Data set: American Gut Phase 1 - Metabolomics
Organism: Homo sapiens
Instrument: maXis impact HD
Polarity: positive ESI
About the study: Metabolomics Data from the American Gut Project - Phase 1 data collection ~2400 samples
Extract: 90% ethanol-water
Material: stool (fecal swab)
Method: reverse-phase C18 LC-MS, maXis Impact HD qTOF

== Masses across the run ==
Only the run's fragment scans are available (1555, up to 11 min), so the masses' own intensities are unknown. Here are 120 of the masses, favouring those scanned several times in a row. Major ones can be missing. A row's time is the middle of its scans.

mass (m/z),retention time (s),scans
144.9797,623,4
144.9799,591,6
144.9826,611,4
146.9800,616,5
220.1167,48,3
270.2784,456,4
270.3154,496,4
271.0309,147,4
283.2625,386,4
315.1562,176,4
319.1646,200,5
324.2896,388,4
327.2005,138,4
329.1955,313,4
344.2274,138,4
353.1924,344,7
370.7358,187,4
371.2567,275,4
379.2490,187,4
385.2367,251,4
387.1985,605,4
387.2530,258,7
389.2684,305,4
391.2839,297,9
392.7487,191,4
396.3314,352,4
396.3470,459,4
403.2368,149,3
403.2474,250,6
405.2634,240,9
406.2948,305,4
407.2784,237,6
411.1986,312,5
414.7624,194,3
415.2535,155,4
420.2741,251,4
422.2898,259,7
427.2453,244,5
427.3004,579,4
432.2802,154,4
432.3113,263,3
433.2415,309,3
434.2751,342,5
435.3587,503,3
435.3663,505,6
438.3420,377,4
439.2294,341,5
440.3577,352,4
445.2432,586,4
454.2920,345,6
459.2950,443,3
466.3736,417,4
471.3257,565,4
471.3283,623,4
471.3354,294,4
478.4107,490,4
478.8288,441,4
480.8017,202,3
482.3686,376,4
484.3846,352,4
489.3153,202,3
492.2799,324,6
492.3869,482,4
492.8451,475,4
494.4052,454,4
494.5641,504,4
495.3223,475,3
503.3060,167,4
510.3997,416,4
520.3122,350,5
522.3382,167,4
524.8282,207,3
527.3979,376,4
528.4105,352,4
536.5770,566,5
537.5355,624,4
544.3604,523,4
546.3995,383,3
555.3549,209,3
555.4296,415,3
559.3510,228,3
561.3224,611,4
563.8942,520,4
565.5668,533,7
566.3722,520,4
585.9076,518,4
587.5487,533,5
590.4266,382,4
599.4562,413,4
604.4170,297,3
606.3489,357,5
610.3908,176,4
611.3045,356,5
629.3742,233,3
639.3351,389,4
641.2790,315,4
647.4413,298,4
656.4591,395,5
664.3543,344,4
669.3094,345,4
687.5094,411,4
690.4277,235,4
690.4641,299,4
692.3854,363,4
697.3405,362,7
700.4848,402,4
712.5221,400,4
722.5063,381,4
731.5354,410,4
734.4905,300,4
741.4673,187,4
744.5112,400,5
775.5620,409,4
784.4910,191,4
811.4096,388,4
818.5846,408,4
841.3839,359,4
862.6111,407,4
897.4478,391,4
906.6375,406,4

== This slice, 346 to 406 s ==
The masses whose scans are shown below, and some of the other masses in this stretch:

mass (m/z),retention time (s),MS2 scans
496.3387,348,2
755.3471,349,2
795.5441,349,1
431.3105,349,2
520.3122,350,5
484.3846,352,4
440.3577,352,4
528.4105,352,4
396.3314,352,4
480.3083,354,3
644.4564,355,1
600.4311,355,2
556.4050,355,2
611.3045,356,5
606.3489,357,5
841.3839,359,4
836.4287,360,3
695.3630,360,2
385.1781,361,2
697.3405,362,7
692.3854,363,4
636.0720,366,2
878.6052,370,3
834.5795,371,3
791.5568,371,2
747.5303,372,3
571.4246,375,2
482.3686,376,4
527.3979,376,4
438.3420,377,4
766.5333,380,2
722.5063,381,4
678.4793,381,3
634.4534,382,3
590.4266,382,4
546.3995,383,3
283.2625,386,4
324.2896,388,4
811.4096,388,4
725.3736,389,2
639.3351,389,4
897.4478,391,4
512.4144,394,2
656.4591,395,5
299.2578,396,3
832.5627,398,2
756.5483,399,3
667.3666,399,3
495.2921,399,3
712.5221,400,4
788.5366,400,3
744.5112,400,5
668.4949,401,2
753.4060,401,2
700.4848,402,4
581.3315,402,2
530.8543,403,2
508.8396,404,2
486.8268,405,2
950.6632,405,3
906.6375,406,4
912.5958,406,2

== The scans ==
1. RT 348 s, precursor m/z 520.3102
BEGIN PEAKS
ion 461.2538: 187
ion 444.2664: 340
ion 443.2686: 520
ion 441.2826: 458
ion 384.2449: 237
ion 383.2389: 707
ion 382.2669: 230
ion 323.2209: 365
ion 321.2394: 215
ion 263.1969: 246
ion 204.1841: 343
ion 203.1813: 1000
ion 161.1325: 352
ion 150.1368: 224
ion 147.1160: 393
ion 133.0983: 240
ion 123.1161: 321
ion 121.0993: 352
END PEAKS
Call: The ion is C25H46NO10+. This scan alone may not settle the call.

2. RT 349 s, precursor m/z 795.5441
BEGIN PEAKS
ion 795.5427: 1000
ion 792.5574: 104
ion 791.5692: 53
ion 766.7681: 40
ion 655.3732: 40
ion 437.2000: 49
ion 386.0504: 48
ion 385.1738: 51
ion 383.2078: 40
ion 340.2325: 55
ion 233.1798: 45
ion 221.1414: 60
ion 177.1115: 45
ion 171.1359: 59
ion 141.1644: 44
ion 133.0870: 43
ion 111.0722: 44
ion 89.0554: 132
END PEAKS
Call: Ion formula probably C39H80NaO14+. This ion alone may not settle the call.

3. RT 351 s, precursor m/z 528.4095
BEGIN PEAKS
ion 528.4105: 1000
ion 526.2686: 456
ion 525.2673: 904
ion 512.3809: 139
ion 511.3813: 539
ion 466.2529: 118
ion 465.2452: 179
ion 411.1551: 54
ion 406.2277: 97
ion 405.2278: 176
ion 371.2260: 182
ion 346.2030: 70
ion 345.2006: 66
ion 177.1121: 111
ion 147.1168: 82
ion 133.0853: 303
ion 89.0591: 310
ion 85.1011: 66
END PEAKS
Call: Likely formula C26H54O9 ([M+NH4]+, ion C26H58NO9+).

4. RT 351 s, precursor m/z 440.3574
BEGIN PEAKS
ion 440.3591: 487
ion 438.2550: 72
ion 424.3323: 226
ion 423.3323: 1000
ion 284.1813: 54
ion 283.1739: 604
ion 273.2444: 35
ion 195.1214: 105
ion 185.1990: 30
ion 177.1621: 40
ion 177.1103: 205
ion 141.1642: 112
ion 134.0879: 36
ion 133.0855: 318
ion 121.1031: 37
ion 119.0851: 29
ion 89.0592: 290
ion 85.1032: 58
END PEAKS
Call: [M+NH4]+ of C22H46O7; a weak lead is CCCCCCCCCCOCCOCCOCCOCCOCCOCCO or something close to it. Estimated probability 0.61. Likely class: Organooxygen compounds.
Peaks:
  440.3591: C22H50NO7+ (precursor)
  423.3323: C22H47O7+ loss of NH3
  283.1739: C12H27O7+ loss of C10H23N
  195.1214: C8H19O5+
  141.1642: C10H21+
  133.0855: C6H13O3+
  89.0592: C4H9O2+

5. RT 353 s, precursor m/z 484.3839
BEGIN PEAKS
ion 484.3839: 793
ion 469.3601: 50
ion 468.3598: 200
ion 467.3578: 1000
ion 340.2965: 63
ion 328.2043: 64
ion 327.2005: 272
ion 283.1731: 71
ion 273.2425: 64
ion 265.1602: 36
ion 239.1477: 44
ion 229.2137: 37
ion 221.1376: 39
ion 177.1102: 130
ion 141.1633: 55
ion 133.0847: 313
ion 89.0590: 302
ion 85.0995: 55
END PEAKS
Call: [M+NH4]+ of C24H50O8; a weak lead is CCCCCCCCCCOCCOCCOCCOCCOCCOCCOCCO or something close to it. Estimated probability 0.57. Likely class: Organooxygen compounds.
Peaks:
  484.3839: C24H54NO8+ (precursor)
  467.3578: C24H51O8+ loss of NH3
  327.2005: C14H31O8+ loss of C10H23N
  283.1731: C12H27O7+
  239.1477: C10H23O6+
  141.1633: C10H21+
  133.0847: C6H13O3+
  89.0590: C4H9O2+

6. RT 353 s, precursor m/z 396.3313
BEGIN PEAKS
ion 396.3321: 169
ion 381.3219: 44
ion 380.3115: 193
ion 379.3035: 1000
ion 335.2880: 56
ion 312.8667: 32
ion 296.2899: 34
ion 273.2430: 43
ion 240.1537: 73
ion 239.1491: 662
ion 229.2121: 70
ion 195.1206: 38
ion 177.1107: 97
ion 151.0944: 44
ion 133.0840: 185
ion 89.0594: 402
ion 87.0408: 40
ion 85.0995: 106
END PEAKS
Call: [M+NH4]+ of C20H42O6; a weak lead is 2-[2-[2-[2-(2-decoxyethoxy)ethoxy]ethoxy]ethoxy]ethanol, CCCCCCCCCCOCCOCCOCCOCCOCCO or something close to it. This scan alone may not settle the call. Estimated probability 0.52.
Peaks:
  396.3321: C20H46NO6+ (precursor)
  379.3035: C20H43O6+ loss of NH3
  239.1491: C10H23O6+ loss of C10H23N
  177.1107: C8H17O4+
  89.0594: C4H9O2+

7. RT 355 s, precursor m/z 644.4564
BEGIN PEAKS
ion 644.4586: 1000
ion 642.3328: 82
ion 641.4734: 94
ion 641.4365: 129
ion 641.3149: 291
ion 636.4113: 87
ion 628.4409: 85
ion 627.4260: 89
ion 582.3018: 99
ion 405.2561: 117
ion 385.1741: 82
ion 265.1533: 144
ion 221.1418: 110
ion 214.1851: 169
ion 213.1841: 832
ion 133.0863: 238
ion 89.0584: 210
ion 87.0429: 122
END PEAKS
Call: The ion is C31H66NO12+. This scan alone may not settle the call.

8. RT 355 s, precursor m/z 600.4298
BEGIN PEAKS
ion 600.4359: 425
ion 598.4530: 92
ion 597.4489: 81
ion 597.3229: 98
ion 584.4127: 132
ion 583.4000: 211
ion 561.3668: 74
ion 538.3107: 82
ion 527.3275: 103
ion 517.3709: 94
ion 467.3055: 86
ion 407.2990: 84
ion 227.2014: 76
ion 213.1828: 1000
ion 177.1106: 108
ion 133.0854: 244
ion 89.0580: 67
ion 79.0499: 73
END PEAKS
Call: The ion is C29H62NO11+. This scan alone may not settle the call.

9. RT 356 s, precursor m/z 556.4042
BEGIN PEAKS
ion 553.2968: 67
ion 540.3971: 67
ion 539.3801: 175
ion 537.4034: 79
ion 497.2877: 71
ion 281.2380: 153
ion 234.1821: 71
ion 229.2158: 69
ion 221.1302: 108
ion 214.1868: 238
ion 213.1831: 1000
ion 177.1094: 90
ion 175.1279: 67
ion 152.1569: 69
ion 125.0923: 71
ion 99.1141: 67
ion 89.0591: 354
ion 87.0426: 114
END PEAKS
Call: The ion is C27H58NO10+. This scan alone may not settle the call.

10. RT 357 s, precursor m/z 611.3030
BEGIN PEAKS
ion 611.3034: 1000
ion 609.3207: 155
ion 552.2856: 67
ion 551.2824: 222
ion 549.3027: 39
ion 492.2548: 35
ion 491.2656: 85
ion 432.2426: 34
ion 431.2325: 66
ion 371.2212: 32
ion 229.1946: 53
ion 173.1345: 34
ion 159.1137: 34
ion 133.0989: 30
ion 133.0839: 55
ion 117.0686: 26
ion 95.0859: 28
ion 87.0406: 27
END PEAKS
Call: Ion formula probably C29H48NaO12+. This scan alone may not settle the call. Estimated probability 0.86.
Peaks:
  611.3034: C29H48NaO12+ (precursor)
  551.2824: C27H44NaO10+ loss of C2H4O2
  549.3027: C28H46NaO9+ loss of CH2O3
  491.2656: C27H39O8+
  229.1946: C17H25+
  95.0859: C7H11+

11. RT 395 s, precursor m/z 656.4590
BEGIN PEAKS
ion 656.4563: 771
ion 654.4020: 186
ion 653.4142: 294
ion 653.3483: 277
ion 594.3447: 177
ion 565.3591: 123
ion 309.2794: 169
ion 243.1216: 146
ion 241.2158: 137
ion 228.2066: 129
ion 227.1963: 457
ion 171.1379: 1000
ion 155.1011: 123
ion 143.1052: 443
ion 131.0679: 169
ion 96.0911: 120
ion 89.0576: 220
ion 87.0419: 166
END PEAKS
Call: The ion is C32H66NO12+. This scan alone may not settle the call.

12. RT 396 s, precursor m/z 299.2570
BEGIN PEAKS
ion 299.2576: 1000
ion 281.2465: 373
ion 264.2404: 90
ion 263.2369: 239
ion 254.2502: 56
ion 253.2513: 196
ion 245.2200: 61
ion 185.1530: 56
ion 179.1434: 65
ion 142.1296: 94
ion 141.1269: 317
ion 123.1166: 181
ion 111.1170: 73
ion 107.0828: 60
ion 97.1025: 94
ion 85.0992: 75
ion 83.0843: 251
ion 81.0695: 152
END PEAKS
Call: Likely formula C18H34O3 ([M+H]+, ion C18H35O3+). Estimated probability 0.84.
Ranked candidates for C18H34O3 [M+H]+:
  10-Oxooctadecanoic acid, CCCCCCCCC(=O)CCCCCCCCC(=O)O (0.25)
  FA 18:1+1O, CCCCCCCCC1OC1CCCCCCCC(=O)O (0.05)
  something else (0.70)
Peaks:
  299.2576: C18H35O3+ (precursor)
  281.2465: C18H33O2+ loss of H2O
  263.2369: C18H31O+ loss of 2 H2O
  253.2513: C17H33O+ loss of CH2O2
  185.1530: C11H21O2+ loss of C7H14O
  141.1269: C9H17O+ loss of C9H18O2
  123.1166: C9H15+ loss of C9H20O3
  111.1170: C8H15+ loss of C10H20O3
  81.0695: C6H9+

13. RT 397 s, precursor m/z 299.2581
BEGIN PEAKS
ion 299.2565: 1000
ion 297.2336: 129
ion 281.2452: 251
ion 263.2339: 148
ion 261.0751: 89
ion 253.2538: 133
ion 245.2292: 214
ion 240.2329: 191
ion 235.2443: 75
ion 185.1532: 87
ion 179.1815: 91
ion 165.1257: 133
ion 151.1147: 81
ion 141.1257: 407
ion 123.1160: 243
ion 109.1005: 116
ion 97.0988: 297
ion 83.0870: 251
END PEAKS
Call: The ion is C18H35O3+.

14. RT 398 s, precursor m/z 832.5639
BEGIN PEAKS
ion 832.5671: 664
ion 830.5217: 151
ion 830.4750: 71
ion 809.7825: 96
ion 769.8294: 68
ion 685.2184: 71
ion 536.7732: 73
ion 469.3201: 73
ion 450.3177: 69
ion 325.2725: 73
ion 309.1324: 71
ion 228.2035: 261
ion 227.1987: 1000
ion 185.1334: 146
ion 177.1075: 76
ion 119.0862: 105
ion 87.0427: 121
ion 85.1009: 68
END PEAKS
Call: Low-mass fragments fit 119.0862 C9H11+, 85.1009 C6H13+.

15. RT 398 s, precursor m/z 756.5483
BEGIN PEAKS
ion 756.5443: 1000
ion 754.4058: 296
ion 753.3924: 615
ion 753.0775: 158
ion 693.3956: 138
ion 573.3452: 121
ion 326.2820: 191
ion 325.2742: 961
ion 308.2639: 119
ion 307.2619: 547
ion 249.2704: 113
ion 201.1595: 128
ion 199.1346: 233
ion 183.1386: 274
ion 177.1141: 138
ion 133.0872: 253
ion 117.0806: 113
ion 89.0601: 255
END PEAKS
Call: Ion formula probably C38H78NO13+. This scan alone may not settle the call. Estimated probability 0.79.
Peaks:
  756.5443: C38H78NO13+ (precursor)
  573.3452: C26H53O13+ loss of C12H25N
  326.2820: C23H36N+
  325.2742: C20H37O3+
  307.2619: C20H35O2+
  199.1346: C14H17N+•
  183.1386: C11H19O2+
  177.1141: C11H15NO+•
  89.0601: C4H9O2+

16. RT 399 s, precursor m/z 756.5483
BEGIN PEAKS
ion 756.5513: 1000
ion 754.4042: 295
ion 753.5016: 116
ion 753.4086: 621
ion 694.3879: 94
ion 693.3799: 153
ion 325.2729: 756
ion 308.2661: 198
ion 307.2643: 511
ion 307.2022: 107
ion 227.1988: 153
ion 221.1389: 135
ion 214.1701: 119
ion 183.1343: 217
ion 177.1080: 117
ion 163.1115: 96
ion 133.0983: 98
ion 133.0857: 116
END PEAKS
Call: Not annotated.

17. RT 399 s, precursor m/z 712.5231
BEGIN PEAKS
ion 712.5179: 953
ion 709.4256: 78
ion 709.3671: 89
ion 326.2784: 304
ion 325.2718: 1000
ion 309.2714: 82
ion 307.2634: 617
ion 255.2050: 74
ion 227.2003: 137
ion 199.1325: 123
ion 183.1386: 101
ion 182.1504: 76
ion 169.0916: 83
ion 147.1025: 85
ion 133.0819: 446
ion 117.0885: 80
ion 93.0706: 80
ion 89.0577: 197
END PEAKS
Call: Ion formula probably C36H74NO12+. This scan alone may not settle the call. Estimated probability 0.73.
Ranked candidates for C36H70O12 [M+NH4]+:
  CCCCCCC(O)CC=CCCCCCCCC(=O)OCCOCCOCCOCCOCCOCCOCCOCCOCCO (in silico) (0.10)
  something else (0.90)
Peaks:
  712.5179: C36H74NO12+ (precursor)
  325.2718: C20H37O3+
  307.2634: C20H35O2+
  227.2003: C14H27O2+
  199.1325: C11H19O3+
  183.1386: C11H19O2+
  93.0706: C7H9+

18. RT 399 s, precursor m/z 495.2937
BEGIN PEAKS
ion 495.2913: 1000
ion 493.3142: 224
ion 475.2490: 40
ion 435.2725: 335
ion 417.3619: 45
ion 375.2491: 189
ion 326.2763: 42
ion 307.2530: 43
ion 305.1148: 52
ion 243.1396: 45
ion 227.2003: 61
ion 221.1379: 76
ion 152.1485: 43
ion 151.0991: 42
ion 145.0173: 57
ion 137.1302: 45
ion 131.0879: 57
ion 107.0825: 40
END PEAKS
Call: Ion formula probably C25H44NaO8+. Estimated probability 0.53.
Peaks:
  495.2913: C25H44NaO8+ (precursor)
  375.2491: C21H36NaO4+ loss of C4H8O4
  227.2003: C14H27O2+
  221.1379: C10H21O5+

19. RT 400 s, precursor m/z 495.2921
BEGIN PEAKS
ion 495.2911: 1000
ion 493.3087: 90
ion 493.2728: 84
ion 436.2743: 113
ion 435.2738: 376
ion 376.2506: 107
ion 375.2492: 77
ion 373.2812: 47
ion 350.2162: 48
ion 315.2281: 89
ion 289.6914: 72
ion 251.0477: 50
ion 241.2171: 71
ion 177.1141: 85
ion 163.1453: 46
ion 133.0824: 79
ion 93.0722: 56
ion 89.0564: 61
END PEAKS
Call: Ion formula probably C25H44NaO8+.

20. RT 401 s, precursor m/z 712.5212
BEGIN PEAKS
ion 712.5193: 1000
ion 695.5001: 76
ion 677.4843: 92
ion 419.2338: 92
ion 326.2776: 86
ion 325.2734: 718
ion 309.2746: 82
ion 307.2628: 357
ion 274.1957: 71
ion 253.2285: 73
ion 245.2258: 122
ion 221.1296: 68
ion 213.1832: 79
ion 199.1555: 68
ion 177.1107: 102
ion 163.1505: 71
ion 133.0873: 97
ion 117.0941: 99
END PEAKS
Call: Ion formula probably C36H74NO12+. This scan alone may not settle the call. Estimated probability 0.73.
Ranked candidates for C36H70O12 [M+NH4]+:
  CCCCCCC(O)CC=CCCCCCCCC(=O)OCCOCCOCCOCCOCCOCCOCCOCCOCCO (in silico) (0.10)
  something else (0.90)
Peaks:
  712.5193: C36H74NO12+ (precursor)
  677.4843: C36H69O11+ loss of H2O + NH3
  325.2734: C20H37O3+
  307.2628: C20H35O2+
  245.2258: C18H29+
  213.1832: C13H25O2+
  177.1107: C8H17O4+

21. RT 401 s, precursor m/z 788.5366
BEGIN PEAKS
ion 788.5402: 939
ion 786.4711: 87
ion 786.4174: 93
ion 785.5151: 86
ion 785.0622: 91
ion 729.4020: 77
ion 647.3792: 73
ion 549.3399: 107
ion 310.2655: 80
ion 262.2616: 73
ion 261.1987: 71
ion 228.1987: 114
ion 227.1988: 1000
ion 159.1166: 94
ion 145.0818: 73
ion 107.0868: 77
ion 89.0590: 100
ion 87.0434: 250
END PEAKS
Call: [M+NH4]+ of C38H74O15; a weak lead is CCCCCCCCCCCC(=O)OCCOCCOCCOCCOCCOCCOCCOCCOCCOCCOCCOCCOC(C)=O or something close to it. This scan alone may not settle the call. Estimated probability 0.66.
Peaks:
  788.5402: C38H78NO15+ (precursor)
  227.1988: C14H27O2+
  159.1166: C12H15+
  89.0590: C4H9O2+
  87.0434: C4H7O2+

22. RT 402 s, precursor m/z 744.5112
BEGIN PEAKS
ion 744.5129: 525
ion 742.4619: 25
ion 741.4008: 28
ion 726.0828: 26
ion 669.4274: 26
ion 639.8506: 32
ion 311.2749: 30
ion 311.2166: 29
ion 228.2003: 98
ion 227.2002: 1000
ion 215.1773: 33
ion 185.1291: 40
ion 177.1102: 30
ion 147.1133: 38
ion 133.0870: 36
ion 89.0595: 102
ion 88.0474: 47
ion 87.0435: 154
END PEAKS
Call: Ion formula probably C36H74NO14+. This scan alone may not settle the call. Estimated probability 0.71.
Peaks:
  744.5129: C36H74NO14+ (precursor)
  227.2002: C14H27O2+
  89.0595: C4H9O2+
  87.0435: C4H7O2+

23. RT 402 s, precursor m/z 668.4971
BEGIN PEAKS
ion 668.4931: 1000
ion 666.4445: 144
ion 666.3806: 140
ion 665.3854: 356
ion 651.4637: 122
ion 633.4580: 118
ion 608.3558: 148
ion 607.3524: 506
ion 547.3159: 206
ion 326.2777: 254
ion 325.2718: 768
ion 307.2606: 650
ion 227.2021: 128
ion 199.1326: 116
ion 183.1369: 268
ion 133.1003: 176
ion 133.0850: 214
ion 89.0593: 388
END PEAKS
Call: Precursor loses H2O + NH3 to 633.4580. Low-mass fragments fit 133.1003 C10H13+, 89.0593 C4H9O2+. Possible markers: 89.0593 (polyethylene glycol unit).

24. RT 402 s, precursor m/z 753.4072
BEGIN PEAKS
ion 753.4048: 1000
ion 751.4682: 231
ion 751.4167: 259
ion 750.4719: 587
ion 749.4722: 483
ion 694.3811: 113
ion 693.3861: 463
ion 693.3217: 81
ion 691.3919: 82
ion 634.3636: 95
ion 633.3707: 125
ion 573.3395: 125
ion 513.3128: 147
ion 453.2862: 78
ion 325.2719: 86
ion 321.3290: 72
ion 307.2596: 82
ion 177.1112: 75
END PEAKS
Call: Precursor loses C2H4O2 to 693.3861.

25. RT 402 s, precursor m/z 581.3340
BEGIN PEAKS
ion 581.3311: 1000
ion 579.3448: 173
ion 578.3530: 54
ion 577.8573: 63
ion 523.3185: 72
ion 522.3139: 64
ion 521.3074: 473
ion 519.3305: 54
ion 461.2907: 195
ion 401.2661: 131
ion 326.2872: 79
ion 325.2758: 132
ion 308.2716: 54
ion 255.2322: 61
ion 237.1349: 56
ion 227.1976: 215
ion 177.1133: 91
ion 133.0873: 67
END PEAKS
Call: Ion formula probably C31H49O10+. This scan alone may not settle the call.

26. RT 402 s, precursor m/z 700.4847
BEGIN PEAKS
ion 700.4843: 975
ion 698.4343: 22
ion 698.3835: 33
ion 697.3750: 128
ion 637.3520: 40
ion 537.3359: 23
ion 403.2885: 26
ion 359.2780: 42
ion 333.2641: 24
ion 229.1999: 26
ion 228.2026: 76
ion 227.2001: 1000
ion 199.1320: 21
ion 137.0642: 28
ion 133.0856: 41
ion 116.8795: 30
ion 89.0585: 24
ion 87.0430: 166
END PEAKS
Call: [M+NH4]+ of C34H66O13; probably CCCCCCCCCCCC(=O)OCCOCCOCCOCCOCCOCCOCCOCCOCCOCCOC(C)=O or a near isomer. Estimated probability 0.74.
Peaks:
  700.4843: C34H70NO13+ (precursor)
  359.2780: C20H39O5+
  227.2001: C14H27O2+
  133.0856: C6H13O3+
  87.0430: C4H7O2+

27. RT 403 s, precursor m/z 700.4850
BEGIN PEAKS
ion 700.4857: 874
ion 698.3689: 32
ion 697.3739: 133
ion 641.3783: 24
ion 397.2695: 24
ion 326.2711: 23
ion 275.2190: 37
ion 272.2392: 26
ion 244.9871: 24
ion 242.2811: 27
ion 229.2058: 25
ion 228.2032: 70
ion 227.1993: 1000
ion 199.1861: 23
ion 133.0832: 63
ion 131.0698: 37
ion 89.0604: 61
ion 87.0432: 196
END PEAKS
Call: [M+NH4]+ of C34H66O13; a weak lead is CCCCCCCCCCCC(=O)OCCOCCOCCOCCOCCOCCOCCOCCOCCOCCOC(C)=O or something close to it. This scan alone may not settle the call. Estimated probability 0.69.
Peaks:
  700.4857: C34H70NO13+ (precursor)
  227.1993: C14H27O2+
  89.0604: C4H9O2+
  87.0432: C4H7O2+

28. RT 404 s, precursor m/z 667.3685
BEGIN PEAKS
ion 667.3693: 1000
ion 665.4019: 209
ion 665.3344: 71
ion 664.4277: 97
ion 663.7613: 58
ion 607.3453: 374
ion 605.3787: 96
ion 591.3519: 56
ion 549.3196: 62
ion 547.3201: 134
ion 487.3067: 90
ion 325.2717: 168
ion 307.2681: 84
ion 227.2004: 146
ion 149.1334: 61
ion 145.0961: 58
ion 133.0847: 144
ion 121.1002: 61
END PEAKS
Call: Precursor loses C2H4O2 to 607.3453, C6H12O6 to 487.3067. Low-mass fragments fit 145.0961 C6H13N2O2+, 121.1002 C9H13+.

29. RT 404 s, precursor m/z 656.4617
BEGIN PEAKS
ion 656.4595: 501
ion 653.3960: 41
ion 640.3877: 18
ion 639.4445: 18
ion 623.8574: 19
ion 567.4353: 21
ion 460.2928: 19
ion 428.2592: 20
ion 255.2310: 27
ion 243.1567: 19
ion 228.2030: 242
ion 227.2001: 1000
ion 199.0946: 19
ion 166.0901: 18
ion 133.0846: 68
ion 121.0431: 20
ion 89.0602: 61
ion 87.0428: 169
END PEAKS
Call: [M+NH4]+ of C32H62O12; probably CCCCCCCCCCCC(=O)OCCOCCOCCOCCOCCOCCOCCOCCOCCOC(C)=O or a near isomer. This scan alone may not settle the call. Estimated probability 0.75.
Peaks:
  656.4595: C32H66NO12+ (precursor)
  227.2001: C14H27O2+
  89.0602: C4H9O2+

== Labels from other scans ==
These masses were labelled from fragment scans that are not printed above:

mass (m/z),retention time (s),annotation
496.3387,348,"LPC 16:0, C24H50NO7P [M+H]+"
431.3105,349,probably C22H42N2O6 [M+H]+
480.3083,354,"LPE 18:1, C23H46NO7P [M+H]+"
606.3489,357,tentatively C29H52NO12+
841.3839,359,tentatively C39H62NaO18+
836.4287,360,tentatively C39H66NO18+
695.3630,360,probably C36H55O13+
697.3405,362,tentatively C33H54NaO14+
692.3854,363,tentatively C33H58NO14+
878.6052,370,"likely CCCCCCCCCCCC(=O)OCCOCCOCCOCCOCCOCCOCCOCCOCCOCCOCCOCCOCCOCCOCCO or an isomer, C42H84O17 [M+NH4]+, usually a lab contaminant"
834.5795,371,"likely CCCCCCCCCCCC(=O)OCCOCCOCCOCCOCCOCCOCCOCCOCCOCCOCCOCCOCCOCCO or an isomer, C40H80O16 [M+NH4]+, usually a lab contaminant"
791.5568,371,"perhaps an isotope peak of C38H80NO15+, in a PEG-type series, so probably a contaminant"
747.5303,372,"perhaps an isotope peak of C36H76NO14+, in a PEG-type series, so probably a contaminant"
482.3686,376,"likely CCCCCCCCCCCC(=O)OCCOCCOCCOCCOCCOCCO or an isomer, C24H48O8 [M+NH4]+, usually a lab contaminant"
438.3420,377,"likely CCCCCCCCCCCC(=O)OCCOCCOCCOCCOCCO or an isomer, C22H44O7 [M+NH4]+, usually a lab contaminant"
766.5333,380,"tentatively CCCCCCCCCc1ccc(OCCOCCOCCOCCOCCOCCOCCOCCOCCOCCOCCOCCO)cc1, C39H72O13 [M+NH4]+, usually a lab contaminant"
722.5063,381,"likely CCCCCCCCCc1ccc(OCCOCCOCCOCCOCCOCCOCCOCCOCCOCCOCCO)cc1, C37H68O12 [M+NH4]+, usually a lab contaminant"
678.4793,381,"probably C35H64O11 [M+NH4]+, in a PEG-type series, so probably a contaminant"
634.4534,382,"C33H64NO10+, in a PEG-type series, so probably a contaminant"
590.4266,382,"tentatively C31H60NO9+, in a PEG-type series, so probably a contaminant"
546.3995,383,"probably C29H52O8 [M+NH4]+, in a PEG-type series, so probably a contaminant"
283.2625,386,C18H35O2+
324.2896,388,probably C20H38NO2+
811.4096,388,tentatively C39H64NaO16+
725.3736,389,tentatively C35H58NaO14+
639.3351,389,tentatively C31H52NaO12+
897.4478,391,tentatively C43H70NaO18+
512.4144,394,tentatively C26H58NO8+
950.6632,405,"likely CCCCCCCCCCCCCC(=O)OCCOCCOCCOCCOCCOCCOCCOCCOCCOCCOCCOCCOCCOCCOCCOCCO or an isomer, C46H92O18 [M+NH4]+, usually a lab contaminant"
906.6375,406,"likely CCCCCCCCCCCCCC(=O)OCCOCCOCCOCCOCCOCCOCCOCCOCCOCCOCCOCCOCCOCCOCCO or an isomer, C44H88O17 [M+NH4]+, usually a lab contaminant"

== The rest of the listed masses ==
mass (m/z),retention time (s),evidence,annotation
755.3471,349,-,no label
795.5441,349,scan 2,tentatively C39H80NaO14+
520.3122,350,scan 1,probably C25H46NO10+
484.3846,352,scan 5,"tentatively CCCCCCCCCCOCCOCCOCCOCCOCCOCCOCCO or an isomer, C24H50O8 [M+NH4]+, usually a lab contaminant"
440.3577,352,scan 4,"tentatively CCCCCCCCCCOCCOCCOCCOCCOCCOCCO or an isomer, C22H46O7 [M+NH4]+, usually a lab contaminant"
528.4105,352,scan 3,probably C26H54O9 [M+NH4]+
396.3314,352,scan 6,"tentatively 2-[2-[2-[2-(2-decoxyethoxy)ethoxy]ethoxy]ethoxy]ethanol or an isomer, C20H42O6 [M+NH4]+, usually a lab contaminant"
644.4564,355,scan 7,probably C31H66NO12+
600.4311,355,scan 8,probably C29H62NO11+
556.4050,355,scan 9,probably C27H58NO10+
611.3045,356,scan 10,tentatively C29H48NaO12+
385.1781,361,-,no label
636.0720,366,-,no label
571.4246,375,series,"probably an ethoxylated polymer, in a series with steps of C2H4O"
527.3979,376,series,"probably an ethoxylated polymer, in a series with steps of C2H4O"
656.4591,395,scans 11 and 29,"likely CCCCCCCCCCCC(=O)OCCOCCOCCOCCOCCOCCOCCOCCOCCOC(C)=O or an isomer, C32H62O12 [M+NH4]+, usually a lab contaminant"
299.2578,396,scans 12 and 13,probably C18H34O3 [M+H]+
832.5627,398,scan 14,no label
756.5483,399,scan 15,tentatively C38H78NO13+
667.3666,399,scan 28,no label
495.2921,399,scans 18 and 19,tentatively C25H44NaO8+
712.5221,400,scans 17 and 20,tentatively C36H74NO12+
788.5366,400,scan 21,"tentatively CCCCCCCCCCCC(=O)OCCOCCOCCOCCOCCOCCOCCOCCOCCOCCOCCOCCOC(C)=O or an isomer, C38H74O15 [M+NH4]+, usually a lab contaminant"
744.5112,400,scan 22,tentatively C36H74NO14+
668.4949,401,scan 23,no label
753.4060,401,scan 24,no label
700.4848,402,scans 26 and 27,"likely CCCCCCCCCCCC(=O)OCCOCCOCCOCCOCCOCCOCCOCCOCCOCCOC(C)=O or an isomer, C34H66O13 [M+NH4]+, usually a lab contaminant"
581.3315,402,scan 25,tentatively C31H49O10+
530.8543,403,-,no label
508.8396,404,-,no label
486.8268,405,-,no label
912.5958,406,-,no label